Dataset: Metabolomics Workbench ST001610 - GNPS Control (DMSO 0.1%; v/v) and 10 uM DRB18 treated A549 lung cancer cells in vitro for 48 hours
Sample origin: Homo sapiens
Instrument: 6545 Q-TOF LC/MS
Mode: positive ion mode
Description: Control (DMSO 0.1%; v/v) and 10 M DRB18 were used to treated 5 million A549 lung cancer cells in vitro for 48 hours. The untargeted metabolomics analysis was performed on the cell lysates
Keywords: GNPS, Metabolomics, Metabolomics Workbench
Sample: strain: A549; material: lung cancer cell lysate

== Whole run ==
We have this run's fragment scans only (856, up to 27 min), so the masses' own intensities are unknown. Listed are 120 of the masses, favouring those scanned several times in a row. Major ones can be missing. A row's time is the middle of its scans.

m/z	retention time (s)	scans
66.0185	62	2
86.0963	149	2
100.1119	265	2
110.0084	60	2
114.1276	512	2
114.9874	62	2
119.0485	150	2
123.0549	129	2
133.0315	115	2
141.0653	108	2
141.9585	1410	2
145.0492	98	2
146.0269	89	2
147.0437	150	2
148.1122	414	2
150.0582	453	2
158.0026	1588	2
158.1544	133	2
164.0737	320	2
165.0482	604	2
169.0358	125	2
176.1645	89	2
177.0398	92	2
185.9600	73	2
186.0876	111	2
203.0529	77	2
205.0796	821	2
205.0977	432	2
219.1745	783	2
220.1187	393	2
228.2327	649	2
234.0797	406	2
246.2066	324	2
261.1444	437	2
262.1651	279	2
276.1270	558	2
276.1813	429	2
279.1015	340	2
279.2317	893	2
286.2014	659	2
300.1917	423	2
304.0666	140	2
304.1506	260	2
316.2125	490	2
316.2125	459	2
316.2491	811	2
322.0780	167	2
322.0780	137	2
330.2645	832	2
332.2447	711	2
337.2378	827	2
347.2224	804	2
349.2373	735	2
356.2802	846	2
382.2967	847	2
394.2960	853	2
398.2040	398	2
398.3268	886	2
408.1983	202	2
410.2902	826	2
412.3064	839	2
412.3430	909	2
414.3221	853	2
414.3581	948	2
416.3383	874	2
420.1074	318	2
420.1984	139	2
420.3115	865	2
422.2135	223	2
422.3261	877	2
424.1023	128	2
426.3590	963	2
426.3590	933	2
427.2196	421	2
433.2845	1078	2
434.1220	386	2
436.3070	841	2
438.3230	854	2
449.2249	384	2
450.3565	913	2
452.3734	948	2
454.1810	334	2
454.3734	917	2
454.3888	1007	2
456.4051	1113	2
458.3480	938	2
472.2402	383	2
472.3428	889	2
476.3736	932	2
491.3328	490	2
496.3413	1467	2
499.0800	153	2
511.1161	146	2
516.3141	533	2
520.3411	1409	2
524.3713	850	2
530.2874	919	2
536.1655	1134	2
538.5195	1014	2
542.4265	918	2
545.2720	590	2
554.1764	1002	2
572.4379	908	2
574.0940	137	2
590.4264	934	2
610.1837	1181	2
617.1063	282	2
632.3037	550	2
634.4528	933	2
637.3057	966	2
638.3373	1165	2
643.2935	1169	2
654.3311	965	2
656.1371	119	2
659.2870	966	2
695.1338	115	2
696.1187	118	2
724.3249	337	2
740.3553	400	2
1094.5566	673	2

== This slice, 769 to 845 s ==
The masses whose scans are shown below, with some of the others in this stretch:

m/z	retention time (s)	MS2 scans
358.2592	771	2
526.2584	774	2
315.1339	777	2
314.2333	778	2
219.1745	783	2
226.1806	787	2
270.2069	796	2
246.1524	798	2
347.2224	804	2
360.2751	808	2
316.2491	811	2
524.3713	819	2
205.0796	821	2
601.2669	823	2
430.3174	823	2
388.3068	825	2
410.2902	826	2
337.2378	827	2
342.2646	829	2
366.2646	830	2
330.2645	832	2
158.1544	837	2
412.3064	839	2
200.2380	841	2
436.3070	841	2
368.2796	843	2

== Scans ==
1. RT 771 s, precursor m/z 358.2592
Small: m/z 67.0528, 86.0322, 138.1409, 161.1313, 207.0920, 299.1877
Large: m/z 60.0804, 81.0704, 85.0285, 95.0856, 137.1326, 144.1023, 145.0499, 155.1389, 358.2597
Fragments are those of a acylcarnitine. Mass fits CAR 12:1;O, C19H35NO5, as [M+H]+.
Peak formulas, by exact mass:
- 60.0804 C3H10N+
- 81.0704 C6H9+
- 85.0285 C4H5O2+
- 95.0856 C7H11+
- 137.1326 C10H17+
- 144.1023 C7H14NO2+
- 145.0499 C6H9O4+
- 161.1313 C12H17+
- 358.2597 C19H36NO5+ (precursor)

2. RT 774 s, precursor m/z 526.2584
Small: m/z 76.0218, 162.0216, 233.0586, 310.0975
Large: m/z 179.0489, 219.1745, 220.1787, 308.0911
Likely formula C25H39N3O7S ([M+H]+, ion C25H40N3O7S+).
Peak formulas, by exact mass:
- 76.0218 C2H6NS+
- 162.0216 C5H8NO3S+
- 219.1745 C15H23O+
- 308.0911 C10H18N3O6S+

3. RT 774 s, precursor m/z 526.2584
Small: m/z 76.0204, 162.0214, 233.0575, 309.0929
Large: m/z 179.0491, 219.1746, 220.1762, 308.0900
Likely formula C25H39N3O7S ([M+H]+, ion C25H40N3O7S+). Likely class: Carboxylic acids and derivatives.
Peak formulas, by exact mass:
- 76.0204 C2H6NS+
- 162.0214 C5H8NO3S+
- 219.1746 C15H23O+
- 233.0575 C8H13N2O4S+
- 308.0900 C10H18N3O6S+

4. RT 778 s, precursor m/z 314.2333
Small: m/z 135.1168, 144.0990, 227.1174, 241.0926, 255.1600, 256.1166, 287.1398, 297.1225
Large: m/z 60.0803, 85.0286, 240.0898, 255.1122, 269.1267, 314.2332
Fragments are those of a acylcarnitine. Mass fits CAR 10:1, C17H31NO4, as [M+H]+.
Peak formulas, by exact mass:
- 60.0803 C3H10N+
- 85.0286 C4H5O2+
- 135.1168 C10H15+
- 255.1600 C14H23O4+ (loss of C3H9N)
- 314.2332 C17H32NO4+ (precursor)

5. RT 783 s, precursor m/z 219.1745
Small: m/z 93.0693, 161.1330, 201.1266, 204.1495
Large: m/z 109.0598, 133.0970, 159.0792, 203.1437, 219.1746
Composition C15H23O+; not identified further.
Peak formulas, by exact mass:
- 93.0693 C7H9+
- 161.1330 C12H17+ (loss of C3H6O)
- 203.1437 C14H19O+ (loss of CH4)
- 219.1746 C15H23O+ (precursor)

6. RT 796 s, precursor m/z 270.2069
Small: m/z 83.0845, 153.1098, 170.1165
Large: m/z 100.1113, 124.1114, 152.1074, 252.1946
Likely formula C15H27NO3 ([M+H]+, ion C15H28NO3+).
Peak formulas, by exact mass:
- 83.0845 C6H11+
- 100.1113 C6H14N+
- 124.1114 C8H14N+
- 152.1074 C9H14NO+
- 170.1165 C9H16NO2+
- 252.1946 C15H26NO2+ (loss of H2O)

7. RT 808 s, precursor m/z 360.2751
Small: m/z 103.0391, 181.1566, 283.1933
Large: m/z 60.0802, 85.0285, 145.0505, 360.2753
Level 3: CAR 12:0;O | C19H37NO5 | [M+H]+.
Peak formulas, by exact mass:
- 60.0802 C3H10N+
- 85.0285 C4H5O2+
- 103.0391 C4H7O3+
- 360.2753 C19H38NO5+ (precursor)

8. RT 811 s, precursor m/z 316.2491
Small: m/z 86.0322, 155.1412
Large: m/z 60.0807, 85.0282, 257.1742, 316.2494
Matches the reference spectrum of CAR 10:0: C17H33NO4, ion [M+H]+.
Peak formulas, by exact mass:
- 60.0807 C3H10N+
- 85.0282 C4H5O2+
- 257.1742 C14H25O4+ (loss of C3H9N)
- 316.2494 C17H34NO4+ (precursor)

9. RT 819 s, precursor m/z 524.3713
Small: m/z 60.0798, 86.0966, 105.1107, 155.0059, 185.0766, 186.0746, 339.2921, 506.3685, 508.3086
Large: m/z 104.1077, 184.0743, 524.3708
[M+H]+ of LPC 18:0, C26H54NO7P (rule-based lipid annotation).
Peak formulas, by exact mass:
- 60.0798 C3H10N+
- 86.0966 C5H12N+
- 104.1077 C5H14NO+
- 186.0746 C8H12NO4+
- 524.3708 C26H55NO7P+ (precursor)

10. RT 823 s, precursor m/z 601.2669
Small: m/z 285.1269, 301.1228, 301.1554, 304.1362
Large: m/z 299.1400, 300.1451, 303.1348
Composition C33H37N4O7+; not identified further.
Peak formulas, by exact mass:
- 285.1269 C21H17O+
- 299.1400 C17H19N2O3+
- 301.1228 C21H17O2+
- 301.1554 C17H21N2O3+
- 303.1348 C16H19N2O4+

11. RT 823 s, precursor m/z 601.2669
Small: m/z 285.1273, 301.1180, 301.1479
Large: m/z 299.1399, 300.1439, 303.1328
Composition C33H37N4O7+; not identified further.
Peak formulas, by exact mass:
- 285.1273 C21H17O+
- 299.1399 C17H19N2O3+
- 301.1180 C16H17N2O4+
- 303.1328 C16H19N2O4+

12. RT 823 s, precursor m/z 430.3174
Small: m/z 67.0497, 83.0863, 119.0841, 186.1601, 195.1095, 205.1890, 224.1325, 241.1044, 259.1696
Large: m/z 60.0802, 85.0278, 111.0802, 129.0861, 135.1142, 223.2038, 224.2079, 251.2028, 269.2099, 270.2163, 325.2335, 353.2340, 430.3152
Lipid: CAR 16:1;O2 (C23H43NO6, [M+H]+).
Peak formulas, by exact mass:
- 60.0802 C3H10N+
- 83.0863 C6H11+
- 85.0278 C4H5O2+
- 111.0802 C7H11O+
- 223.2038 C15H27O+
- 269.2099 C16H29O3+
- 430.3152 C23H44NO6+ (precursor)

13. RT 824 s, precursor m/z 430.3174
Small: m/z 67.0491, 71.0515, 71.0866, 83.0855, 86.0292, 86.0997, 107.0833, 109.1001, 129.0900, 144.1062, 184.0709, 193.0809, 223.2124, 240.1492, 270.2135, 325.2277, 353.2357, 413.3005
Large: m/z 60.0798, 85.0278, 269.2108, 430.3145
Lipid: CAR 16:1;O2 (C23H43NO6, [M+H]+).
Peak formulas, by exact mass:
- 60.0798 C3H10N+
- 83.0855 C6H11+
- 85.0278 C4H5O2+
- 109.1001 C8H13+
- 129.0900 C7H13O2+
- 269.2108 C16H29O3+
- 430.3145 C23H44NO6+ (precursor)

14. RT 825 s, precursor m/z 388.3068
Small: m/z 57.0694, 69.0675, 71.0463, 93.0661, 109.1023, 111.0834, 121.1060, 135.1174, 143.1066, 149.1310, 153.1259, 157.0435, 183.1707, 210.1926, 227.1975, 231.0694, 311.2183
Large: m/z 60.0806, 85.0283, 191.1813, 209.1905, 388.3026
Fragments are those of a acylcarnitine. Mass fits CAR 14:0;O, C21H41NO5, as [M+H]+.
Peak formulas, by exact mass:
- 57.0694 C4H9+
- 60.0806 C3H10N+
- 85.0283 C4H5O2+
- 135.1174 C10H15+
- 143.1066 C8H15O2+
- 209.1905 C14H25O+
- 388.3026 C21H42NO5+ (precursor)

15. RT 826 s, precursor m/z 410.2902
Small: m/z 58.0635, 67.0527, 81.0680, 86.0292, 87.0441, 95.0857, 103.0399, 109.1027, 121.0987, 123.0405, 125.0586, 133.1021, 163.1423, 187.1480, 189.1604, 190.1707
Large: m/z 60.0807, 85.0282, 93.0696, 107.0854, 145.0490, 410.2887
Appears at about the same time as scan 14, and together they fit one molecule, C21H41NO5, as [M+H]+ there and [M+Na]+ here. Going by this scan only: Fragments are those of a acylcarnitine. Mass fits CAR 16:3;O, C23H39NO5, as [M+H]+. The places of the oxygens and of any double bond are not determined.
Peak formulas, by exact mass:
- 60.0807 C3H10N+
- 85.0282 C4H5O2+
- 87.0441 C4H7O2+
- 93.0696 C7H9+
- 95.0857 C7H11+
- 107.0854 C8H11+
- 125.0586 C7H9O2+
- 145.0490 C6H9O4+
- 187.1480 C14H19+
- 410.2887 C23H40NO5+ (precursor)

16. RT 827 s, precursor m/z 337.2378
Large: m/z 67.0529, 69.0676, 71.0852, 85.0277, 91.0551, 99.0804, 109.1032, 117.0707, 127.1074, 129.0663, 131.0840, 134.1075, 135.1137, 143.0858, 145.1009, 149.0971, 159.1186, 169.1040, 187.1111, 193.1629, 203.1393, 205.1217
Composition C20H33O4+; not identified further.
Peak formulas, by exact mass:
- 71.0852 C5H11+
- 85.0277 C4H5O2+
- 99.0804 C6H11O+
- 143.0858 C11H11+
- 145.1009 C11H13+
- 205.1217 C13H17O2+
Candidates for C20H34O5 [M+H-H2O]+, with the chance of each:
- 13,14-dihydro-15-keto-PGF2alpha (LMFA03010027), CCCCCC(=O)CCC1C(O)CC(O)C1CC=CCCCC(=O)O (28%)
- 13,14-dihydro-15-keto Prostaglandin E1, CCCCCC(=O)CCC1C(O)CC(=O)C1CCCCCCC(=O)O (5%)
- something else (67%)

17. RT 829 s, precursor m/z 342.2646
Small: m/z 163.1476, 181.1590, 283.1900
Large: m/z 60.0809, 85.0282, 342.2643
Fragments are those of a acylcarnitine. Mass fits CAR 12:1, C19H35NO4, as [M+H]+.
Peak formulas, by exact mass:
- 60.0809 C3H10N+
- 85.0282 C4H5O2+
- 163.1476 C12H19+
- 181.1590 C12H21O+
- 283.1900 C16H27O4+ (loss of C3H9N)
- 342.2643 C19H36NO4+ (precursor)

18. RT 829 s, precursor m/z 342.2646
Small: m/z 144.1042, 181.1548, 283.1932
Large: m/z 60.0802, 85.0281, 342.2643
Composition C19H36NO4+; not identified further.
Peak formulas, by exact mass:
- 60.0802 C3H10N+
- 85.0281 C4H5O2+
- 342.2643 C19H36NO4+ (precursor)

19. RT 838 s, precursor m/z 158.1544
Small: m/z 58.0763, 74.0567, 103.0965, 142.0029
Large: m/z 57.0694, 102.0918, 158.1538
Likely formula C9H19NO ([M+H]+, ion C9H20NO+).
Peak formulas, by exact mass:
- 57.0694 C4H9+
- 102.0918 C5H12NO+ (loss of C4H8)
- 158.1538 C9H20NO+ (precursor)

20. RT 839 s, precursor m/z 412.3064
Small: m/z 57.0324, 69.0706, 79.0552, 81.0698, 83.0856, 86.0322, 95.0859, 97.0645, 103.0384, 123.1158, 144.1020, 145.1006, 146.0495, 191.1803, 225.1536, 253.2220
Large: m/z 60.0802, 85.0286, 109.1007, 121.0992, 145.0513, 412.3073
Lipid: CAR 16:2;O (C23H41NO5, [M+H]+).
Peak formulas, by exact mass:
- 57.0324 C3H5O+
- 60.0802 C3H10N+
- 69.0706 C5H9+
- 81.0698 C6H9+
- 83.0856 C6H11+
- 85.0286 C4H5O2+
- 95.0859 C7H11+
- 97.0645 C6H9O+
- 103.0384 C4H7O3+
- 109.1007 C8H13+
- 123.1158 C9H15+
- 144.1020 C7H14NO2+
- 145.0513 C9H7NO+•
- 145.1006 C11H13+
- 412.3073 C23H42NO5+ (precursor)

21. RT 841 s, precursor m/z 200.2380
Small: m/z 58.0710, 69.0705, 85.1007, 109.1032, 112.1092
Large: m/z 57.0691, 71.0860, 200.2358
Composition C13H30N+; not identified further.
Peak formulas, by exact mass:
- 57.0691 C4H9+
- 69.0705 C5H9+
- 71.0860 C5H11+
- 85.1007 C6H13+
- 200.2358 C13H30N+ (precursor)

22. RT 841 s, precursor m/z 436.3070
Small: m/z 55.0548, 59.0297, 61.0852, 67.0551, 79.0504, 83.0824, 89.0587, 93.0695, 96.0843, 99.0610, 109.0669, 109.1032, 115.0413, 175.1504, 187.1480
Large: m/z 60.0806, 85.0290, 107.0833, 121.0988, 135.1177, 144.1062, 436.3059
Level 3: CAR 18:4;O | C25H41NO5 | [M+H]+.
Peak formulas, by exact mass:
- 55.0548 C4H7+
- 60.0806 C3H10N+
- 67.0551 C5H7+
- 85.0290 C4H5O2+
- 93.0695 C7H9+
- 187.1480 C14H19+
- 436.3059 C25H42NO5+ (precursor)

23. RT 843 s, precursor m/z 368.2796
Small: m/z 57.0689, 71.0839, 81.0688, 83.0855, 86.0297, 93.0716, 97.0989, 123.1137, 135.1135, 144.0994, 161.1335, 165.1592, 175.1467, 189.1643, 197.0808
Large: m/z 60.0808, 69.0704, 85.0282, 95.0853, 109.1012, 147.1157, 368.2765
Composition C21H38NO4+; not identified further.
Peak formulas, by exact mass:
- 57.0689 C4H9+
- 60.0808 C3H10N+
- 69.0704 C5H9+
- 81.0688 C6H9+
- 83.0855 C6H11+
- 85.0282 C4H5O2+
- 95.0853 C7H11+
- 109.1012 C8H13+
- 147.1157 C11H15+
- 175.1467 C13H19+
- 189.1643 C14H21+
- 197.0808 C10H13O4+
- 368.2765 C21H38NO4+ (precursor)

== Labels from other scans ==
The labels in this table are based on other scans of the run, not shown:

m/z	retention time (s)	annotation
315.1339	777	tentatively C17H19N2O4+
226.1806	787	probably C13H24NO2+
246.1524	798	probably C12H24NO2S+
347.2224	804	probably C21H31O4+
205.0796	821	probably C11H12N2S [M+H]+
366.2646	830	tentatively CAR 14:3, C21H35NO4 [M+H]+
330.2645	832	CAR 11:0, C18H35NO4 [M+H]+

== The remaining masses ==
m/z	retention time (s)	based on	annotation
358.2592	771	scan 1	CAR 12:1;O, C19H35NO5 [M+H]+
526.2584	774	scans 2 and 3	probably C25H39N3O7S [M+H]+
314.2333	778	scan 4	CAR 10:1, C17H31NO4 [M+H]+
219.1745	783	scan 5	C15H23O+
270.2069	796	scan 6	probably C15H27NO3 [M+H]+
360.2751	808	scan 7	CAR 12:0;O, C19H37NO5 [M+H]+
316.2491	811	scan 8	putatively CAR 10:0, C17H33NO4 [M+H]+
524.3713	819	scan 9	LPC 18:0, C26H54NO7P [M+H]+
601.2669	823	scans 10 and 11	C33H37N4O7+
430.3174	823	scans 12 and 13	CAR 16:1;O2, C23H43NO6 [M+H]+
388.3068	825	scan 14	CAR 14:0;O, C21H41NO5 [M+H]+
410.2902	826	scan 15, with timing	CAR 16:3;O, C23H39NO5 [M+H]+, though it may just be [M+Na]+ of the molecule that gives 388.3068 (CAR 14:0;O)
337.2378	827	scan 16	C20H33O4+
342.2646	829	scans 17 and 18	CAR 12:1, C19H35NO4 [M+H]+
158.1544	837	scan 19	probably C9H19NO [M+H]+
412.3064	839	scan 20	CAR 16:2;O, C23H41NO5 [M+H]+
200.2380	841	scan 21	C13H30N+
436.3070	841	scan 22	CAR 18:4;O, C25H41NO5 [M+H]+
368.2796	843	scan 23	C21H38NO4+